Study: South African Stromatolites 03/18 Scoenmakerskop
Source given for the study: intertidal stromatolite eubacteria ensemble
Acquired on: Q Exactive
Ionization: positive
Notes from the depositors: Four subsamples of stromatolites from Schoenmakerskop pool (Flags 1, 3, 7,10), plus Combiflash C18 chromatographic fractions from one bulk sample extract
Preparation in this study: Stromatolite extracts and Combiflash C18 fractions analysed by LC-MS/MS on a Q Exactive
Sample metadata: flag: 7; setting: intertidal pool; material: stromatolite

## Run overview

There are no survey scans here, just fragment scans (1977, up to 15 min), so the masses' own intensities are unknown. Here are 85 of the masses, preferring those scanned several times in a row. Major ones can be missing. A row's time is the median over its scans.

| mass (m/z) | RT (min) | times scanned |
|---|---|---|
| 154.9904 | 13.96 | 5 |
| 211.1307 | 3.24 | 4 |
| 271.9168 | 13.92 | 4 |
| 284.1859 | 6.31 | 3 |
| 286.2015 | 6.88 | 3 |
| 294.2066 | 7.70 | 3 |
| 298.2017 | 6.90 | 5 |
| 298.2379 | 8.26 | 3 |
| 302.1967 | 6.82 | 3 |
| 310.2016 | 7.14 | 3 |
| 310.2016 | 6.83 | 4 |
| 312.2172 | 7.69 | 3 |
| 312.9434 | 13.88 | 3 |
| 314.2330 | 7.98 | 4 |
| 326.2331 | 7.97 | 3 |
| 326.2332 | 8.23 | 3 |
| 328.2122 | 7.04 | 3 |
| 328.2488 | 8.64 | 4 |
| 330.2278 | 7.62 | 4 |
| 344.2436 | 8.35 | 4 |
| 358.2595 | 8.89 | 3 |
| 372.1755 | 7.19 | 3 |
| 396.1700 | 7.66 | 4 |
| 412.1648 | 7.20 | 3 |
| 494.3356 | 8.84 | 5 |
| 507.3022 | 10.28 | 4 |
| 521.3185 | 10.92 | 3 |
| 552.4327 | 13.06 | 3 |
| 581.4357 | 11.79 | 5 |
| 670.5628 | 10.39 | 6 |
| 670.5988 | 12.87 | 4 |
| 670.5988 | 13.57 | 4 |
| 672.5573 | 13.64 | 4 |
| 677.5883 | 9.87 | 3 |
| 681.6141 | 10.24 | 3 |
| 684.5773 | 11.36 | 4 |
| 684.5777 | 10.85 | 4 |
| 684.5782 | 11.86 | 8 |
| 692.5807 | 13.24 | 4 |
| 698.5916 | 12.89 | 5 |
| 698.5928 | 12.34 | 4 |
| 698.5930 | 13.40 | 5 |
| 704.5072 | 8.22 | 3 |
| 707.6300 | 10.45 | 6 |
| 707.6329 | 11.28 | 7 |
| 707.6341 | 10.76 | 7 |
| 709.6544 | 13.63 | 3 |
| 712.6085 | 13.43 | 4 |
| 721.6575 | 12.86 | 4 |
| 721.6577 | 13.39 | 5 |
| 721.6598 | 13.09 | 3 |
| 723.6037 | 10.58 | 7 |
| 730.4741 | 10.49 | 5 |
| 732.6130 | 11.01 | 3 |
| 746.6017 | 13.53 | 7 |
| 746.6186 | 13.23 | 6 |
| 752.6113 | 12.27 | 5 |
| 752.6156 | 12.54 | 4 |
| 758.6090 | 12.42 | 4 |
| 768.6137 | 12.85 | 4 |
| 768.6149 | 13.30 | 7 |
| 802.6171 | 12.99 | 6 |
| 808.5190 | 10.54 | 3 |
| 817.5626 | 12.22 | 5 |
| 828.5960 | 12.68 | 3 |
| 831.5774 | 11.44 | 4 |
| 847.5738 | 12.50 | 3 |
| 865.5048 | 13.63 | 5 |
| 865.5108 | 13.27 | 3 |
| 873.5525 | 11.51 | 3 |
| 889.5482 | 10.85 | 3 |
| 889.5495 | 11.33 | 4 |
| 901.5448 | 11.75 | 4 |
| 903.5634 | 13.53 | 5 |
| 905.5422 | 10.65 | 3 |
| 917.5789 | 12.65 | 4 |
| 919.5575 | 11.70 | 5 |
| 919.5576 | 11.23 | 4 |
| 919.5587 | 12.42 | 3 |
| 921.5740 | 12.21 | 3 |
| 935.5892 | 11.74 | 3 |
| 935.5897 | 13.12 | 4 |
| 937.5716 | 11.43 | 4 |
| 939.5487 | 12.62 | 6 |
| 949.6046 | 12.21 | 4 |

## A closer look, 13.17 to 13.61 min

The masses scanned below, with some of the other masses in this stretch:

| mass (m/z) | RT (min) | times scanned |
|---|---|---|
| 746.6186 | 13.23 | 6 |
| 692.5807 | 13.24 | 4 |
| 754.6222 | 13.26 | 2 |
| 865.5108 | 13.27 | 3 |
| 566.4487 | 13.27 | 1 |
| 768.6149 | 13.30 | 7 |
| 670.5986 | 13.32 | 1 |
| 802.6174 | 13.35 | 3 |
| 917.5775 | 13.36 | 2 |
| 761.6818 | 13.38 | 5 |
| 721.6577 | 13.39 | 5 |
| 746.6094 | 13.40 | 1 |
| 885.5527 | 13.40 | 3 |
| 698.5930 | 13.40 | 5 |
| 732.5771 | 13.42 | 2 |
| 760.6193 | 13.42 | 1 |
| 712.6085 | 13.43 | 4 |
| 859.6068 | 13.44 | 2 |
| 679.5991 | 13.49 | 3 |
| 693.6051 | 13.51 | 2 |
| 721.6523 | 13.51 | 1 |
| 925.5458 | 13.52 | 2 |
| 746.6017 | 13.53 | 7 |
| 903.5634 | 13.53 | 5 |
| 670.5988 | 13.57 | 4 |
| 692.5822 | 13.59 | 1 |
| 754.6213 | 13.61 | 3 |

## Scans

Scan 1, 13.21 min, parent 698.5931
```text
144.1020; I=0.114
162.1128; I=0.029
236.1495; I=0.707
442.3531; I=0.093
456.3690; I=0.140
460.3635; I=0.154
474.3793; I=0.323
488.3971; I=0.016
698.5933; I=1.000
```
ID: Assigned product ions: 474.3793 C26H52NO6+, 460.3635 C25H50NO6+, 236.1495 C10H22NO5+. DGTS 31:0, C41H79NO7, [M+H]+; DGTS or DGTA betaine lipid by its class-specific fragments.

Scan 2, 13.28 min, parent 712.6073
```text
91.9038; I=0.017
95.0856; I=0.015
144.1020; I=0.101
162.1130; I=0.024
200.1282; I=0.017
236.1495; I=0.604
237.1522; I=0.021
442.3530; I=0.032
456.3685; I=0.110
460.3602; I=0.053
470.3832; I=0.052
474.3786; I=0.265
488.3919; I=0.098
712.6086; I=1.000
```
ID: Assigned ions: 474.3786 C26H52NO6+, 470.3832 C27H52NO5+, 456.3685 C26H50NO5+, 442.3530 C25H48NO5+, 236.1495 C10H22NO5+, 144.1020 C7H14NO2+. Level 3: DGTS 32:0 | C42H81NO7 | [M+H]+. Only the total of carbons and double bonds is known.

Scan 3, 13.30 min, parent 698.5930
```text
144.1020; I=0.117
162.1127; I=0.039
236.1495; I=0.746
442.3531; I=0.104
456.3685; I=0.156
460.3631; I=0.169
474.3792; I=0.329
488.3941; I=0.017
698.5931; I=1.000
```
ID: Assigned product ions: 474.3792 C26H52NO6+, 460.3631 C25H50NO6+, 236.1495 C10H22NO5+. DGTS 31:0, C41H79NO7, [M+H]+; DGTS or DGTA betaine lipid by its class-specific fragments. Sum composition; the individual chains are not resolved.

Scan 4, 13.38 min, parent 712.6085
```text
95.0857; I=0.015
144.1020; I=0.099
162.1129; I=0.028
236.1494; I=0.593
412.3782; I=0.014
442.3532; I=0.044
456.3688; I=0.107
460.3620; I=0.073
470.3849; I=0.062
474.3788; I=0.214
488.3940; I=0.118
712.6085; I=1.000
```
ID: Fragments are those of a DGTS or DGTA betaine lipid. Mass fits DGTS 32:0, C42H81NO7, as [M+H]+. Only the total of carbons and double bonds is known.

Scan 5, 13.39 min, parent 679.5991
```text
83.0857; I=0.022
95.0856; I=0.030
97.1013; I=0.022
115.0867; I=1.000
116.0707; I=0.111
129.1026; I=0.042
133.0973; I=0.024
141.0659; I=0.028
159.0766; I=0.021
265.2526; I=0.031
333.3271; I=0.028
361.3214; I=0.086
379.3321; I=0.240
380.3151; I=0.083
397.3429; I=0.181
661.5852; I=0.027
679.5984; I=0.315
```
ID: C41H79N2O5+; most likely C41H78N2O5 as [M+H]+. No structure assigned. Class: Carboxylic acids and derivatives.
Ranked candidates for C41H78N2O5 [M+H]+: CCCCCCCCC=CCCCCCCCC(=O)OC(CCCCCCCCCCCCCCC)CC(=O)NC(CCCN)C(=O)O (in silico), p=0.10; CCCCCCCCC=CCCCCCCCC(=O)OC(CCCCCCCCC)CCCCCCCC(=O)NC(CCCN)C(=O)O, p=0.10; none of these, p=0.80

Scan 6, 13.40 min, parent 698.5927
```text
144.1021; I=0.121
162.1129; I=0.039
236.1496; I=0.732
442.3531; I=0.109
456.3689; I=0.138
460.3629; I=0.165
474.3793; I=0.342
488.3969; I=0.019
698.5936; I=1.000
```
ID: [M+H]+ of DGTS 31:0, C41H79NO7 (rule-based lipid annotation).

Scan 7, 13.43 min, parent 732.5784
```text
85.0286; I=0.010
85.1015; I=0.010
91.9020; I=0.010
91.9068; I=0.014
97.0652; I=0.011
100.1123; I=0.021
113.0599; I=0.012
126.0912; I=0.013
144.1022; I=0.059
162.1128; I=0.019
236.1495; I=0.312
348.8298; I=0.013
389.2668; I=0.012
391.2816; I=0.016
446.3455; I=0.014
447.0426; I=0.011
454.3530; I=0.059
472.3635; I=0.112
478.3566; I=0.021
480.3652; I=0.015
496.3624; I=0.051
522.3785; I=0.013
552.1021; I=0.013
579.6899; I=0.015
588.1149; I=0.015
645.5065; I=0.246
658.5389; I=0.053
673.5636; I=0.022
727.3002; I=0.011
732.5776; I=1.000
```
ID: Level 3: DGTS 34:4 | C44H77NO7 | [M+H]+.

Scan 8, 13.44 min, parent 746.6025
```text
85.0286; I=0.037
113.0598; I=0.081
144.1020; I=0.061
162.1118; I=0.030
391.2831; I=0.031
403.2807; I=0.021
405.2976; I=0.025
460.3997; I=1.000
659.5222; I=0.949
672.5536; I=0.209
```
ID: Low-mass fragments fit 144.1020 C7H14NO2+, 113.0598 C6H9O2+. Formula: undetermined. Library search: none.

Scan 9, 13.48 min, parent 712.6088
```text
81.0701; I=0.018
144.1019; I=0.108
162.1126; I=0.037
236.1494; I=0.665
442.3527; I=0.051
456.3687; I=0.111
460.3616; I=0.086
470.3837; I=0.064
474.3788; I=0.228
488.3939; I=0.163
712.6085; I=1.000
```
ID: DGTS or DGTA betaine lipid; DGTS 32:0; C42H81NO7; [M+H]+. Sum composition; the individual chains are not resolved.

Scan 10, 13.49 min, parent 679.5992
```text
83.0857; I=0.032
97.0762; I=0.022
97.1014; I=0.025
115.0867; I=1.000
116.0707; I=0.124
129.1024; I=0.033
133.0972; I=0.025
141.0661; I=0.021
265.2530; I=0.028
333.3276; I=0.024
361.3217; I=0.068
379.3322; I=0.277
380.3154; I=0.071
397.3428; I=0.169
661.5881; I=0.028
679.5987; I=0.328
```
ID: C41H79N2O5+; most likely C41H78N2O5 as [M+H]+. No structure assigned. Class: Carboxylic acids and derivatives.
Ranked candidates for C41H78N2O5 [M+H]+: CCCCCCCCC=CCCCCCCCC(=O)OC(CCCCCCCCCCCCCCC)CC(=O)NC(CCCN)C(=O)O (in silico), p=0.10; CCCCCCCCC=CCCCCCCCC(=O)OC(CCCCCCCCC)CCCCCCCC(=O)NC(CCCN)C(=O)O, p=0.10; none of these, p=0.80

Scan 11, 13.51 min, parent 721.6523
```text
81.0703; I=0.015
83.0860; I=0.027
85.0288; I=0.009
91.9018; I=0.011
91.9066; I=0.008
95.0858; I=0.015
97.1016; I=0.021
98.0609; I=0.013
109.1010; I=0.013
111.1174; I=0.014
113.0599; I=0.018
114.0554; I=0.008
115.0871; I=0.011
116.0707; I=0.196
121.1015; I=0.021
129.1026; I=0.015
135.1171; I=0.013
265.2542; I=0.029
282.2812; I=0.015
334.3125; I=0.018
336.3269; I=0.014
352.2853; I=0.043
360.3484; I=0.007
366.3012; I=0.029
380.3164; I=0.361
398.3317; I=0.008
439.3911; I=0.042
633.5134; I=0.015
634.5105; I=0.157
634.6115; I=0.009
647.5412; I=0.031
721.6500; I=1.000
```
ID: Low-mass fragments fit 121.1015 C9H13+, 116.0707 C5H10NO2+, 97.1016 C7H13+, 83.0860 C6H11+. Formula: undetermined. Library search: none.

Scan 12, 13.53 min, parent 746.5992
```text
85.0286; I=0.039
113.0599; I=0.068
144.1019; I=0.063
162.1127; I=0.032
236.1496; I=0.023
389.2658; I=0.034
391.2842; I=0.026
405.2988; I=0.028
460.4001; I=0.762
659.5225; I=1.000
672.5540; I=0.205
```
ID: Low-mass fragments fit 144.1019 C7H14NO2+, 113.0599 C6H9O2+. Formula: undetermined. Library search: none.

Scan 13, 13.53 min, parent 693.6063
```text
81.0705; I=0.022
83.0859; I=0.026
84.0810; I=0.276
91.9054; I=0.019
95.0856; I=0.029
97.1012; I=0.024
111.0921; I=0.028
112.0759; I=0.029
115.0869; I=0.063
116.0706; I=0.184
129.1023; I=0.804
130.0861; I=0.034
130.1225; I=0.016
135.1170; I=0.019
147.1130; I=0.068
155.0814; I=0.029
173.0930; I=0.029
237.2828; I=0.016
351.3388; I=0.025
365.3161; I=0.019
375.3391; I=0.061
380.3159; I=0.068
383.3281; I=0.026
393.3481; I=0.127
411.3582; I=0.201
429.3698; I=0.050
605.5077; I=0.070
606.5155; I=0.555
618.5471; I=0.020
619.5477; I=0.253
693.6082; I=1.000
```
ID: Low-mass fragments fit 147.1130 C6H15N2O2+, 129.1023 C6H13N2O+, 116.0706 C5H10NO2+, 115.0869 C5H11N2O+, 84.0810 C5H10N+. Often a marker: 84.0810 (lysine or pipecolate immonium); isomers are possible. Ranked ion formulas (unconfirmed): C42H82N2O3P+, score 0.10. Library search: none.

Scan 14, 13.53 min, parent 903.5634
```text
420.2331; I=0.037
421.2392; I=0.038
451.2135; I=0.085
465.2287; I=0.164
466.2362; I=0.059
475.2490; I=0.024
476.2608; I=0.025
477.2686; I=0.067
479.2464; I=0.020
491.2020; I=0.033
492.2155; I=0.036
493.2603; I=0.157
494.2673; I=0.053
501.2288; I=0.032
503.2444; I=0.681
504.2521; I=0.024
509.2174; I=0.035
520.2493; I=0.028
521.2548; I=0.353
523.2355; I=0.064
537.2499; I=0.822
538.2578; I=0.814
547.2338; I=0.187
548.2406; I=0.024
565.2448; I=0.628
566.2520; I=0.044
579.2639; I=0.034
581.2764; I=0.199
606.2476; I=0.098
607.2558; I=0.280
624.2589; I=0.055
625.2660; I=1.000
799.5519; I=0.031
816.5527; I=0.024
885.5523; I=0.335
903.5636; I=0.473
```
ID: Neutral losses: H2O to 885.5523. Fragments: 625.2660 C35H37N4O7+, 565.2448 C33H33N4O5+, 537.2499 C32H33N4O4+. C55H75N4O7+; most likely C55H74N4O7 as [M+H]+. No structure assigned. Class: Tetrapyrroles and derivatives.
Ranked candidates for C55H74N4O7 [M+H]+: C=Cc1c(C)c2cc3nc(c4c5nc(cc6[nH]c(cc1[nH]2)c(C)c6CC)C(C)=C5C(=O)OC4(O)C(=O)OC)C(CCC(=O)OCC=C(C)CCCC(C)CCCC(C)CCCC(C)C)C3C, p=0.37; none of these, p=0.63

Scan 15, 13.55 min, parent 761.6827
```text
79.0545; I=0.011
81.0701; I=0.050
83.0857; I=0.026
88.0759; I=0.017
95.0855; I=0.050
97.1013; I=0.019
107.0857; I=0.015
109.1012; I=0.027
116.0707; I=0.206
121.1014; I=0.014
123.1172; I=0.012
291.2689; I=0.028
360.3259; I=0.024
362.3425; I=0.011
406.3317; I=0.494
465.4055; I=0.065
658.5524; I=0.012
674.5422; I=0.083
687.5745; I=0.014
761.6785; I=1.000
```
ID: Low-mass fragments fit 116.0707 C5H10NO2+, 109.1012 C8H13+, 95.0855 C7H11+, 83.0857 C6H11+, 81.0701 C6H9+. Formula: undetermined. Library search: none.

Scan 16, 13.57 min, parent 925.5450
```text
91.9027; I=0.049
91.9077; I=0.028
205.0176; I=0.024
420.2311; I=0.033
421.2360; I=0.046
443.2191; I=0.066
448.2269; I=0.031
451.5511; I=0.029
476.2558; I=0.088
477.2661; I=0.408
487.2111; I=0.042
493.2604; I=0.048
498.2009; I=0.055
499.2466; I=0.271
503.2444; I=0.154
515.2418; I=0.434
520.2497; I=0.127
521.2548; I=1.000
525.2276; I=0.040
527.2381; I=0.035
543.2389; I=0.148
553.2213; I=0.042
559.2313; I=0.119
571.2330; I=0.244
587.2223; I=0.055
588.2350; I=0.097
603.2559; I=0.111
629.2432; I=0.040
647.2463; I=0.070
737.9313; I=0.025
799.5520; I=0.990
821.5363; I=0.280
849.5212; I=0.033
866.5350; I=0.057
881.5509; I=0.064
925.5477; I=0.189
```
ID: Comes out with scan 14, and together they fit one molecule, C55H74N4O7, as [M+H]+ there and [M+Na]+ here. [M+Na]+ of C55H74N4O7; a weak lead is C=Cc1c(C)c2cc3nc(c4c5nc(cc6[nH]c(cc1[nH]2)c(C)c6CC)C(C)=C5C(=O)OC4(O)C(=O)OC)C(CCC(=O)OCC=C(C)CCCC(C)CCCC(C)CCCC(C)C)C3C or something close to it. This ion alone may not settle the call.

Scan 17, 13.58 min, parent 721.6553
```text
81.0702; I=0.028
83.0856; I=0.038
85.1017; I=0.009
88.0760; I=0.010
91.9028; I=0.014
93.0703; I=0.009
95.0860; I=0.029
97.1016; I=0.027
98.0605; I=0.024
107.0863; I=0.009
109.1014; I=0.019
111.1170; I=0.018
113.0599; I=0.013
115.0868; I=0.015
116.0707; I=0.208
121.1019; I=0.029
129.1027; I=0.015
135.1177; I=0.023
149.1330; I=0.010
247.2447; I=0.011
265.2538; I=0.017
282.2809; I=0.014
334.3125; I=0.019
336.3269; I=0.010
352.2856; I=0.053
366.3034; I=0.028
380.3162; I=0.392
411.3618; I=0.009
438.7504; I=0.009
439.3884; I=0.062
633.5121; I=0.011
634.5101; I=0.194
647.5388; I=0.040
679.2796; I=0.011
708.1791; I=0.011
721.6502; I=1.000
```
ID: Low-mass fragments fit 121.1019 C9H13+, 116.0707 C5H10NO2+, 95.0860 C7H11+, 83.0856 C6H11+, 81.0702 C6H9+. Formula: undetermined. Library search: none.

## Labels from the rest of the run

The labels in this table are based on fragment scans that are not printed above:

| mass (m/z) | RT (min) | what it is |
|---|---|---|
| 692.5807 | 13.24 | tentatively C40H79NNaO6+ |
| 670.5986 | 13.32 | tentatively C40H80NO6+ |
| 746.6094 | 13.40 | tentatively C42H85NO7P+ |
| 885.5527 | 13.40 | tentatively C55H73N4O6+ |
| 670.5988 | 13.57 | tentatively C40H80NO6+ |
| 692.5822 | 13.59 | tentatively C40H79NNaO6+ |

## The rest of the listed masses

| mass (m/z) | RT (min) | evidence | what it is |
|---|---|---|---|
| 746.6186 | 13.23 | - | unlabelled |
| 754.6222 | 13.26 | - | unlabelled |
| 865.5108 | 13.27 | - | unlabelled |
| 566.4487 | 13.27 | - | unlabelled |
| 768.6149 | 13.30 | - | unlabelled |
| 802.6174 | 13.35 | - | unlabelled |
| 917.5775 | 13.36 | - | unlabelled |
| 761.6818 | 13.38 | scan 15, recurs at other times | unlabelled (perhaps background, or a peak's tail) |
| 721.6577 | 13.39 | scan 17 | unlabelled |
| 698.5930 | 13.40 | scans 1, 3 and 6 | DGTS 31:0, C41H79NO7 [M+H]+ |
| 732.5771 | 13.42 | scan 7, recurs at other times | DGTS 34:4, C44H77NO7 [M+H]+ (perhaps background, or a peak's tail) |
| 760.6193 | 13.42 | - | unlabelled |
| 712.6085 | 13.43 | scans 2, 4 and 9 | DGTS 32:0, C42H81NO7 [M+H]+ |
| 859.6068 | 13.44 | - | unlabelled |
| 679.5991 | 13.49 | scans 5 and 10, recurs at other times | probably C41H78N2O5 [M+H]+ (perhaps background, or a peak's tail) |
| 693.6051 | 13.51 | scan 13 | unlabelled |
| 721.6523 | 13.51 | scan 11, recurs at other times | unlabelled (perhaps background, or a peak's tail) |
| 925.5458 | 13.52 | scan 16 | tentatively C=Cc1c(C)c2cc3nc(c4c5nc(cc6[nH]c(cc1[nH]2)c(C)c6CC)C(C)=C5C(=O)OC4(O)C(=O)OC)C(CCC(=O)OCC=C(C)CCCC(C)CCCC(C)CCCC(C)C)C3C or an isomer, C55H74N4O7 [M+Na]+ |
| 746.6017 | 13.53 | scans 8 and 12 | unlabelled |
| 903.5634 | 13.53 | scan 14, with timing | probably [M+H]+ of the molecule that gives 925.5458 (C55H74N4O7) |
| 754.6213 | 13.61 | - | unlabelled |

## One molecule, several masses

- At 13.52 min, 2 masses probably come from one molecule, tentatively C=Cc1c(C)c2cc3nc(c4c5nc(cc6[nH]c(cc1[nH]2)c(C)c6CC)C(C)=C5C(=O)OC4(O)C(=O)OC)C(CCC(=O)OCC=C(C)CCCC(C)CCCC(C)CCCC(C)C)C3C or an isomer (C55H74N4O7): 925.5458 [M+Na]+ and 903.5634 [M+H]+.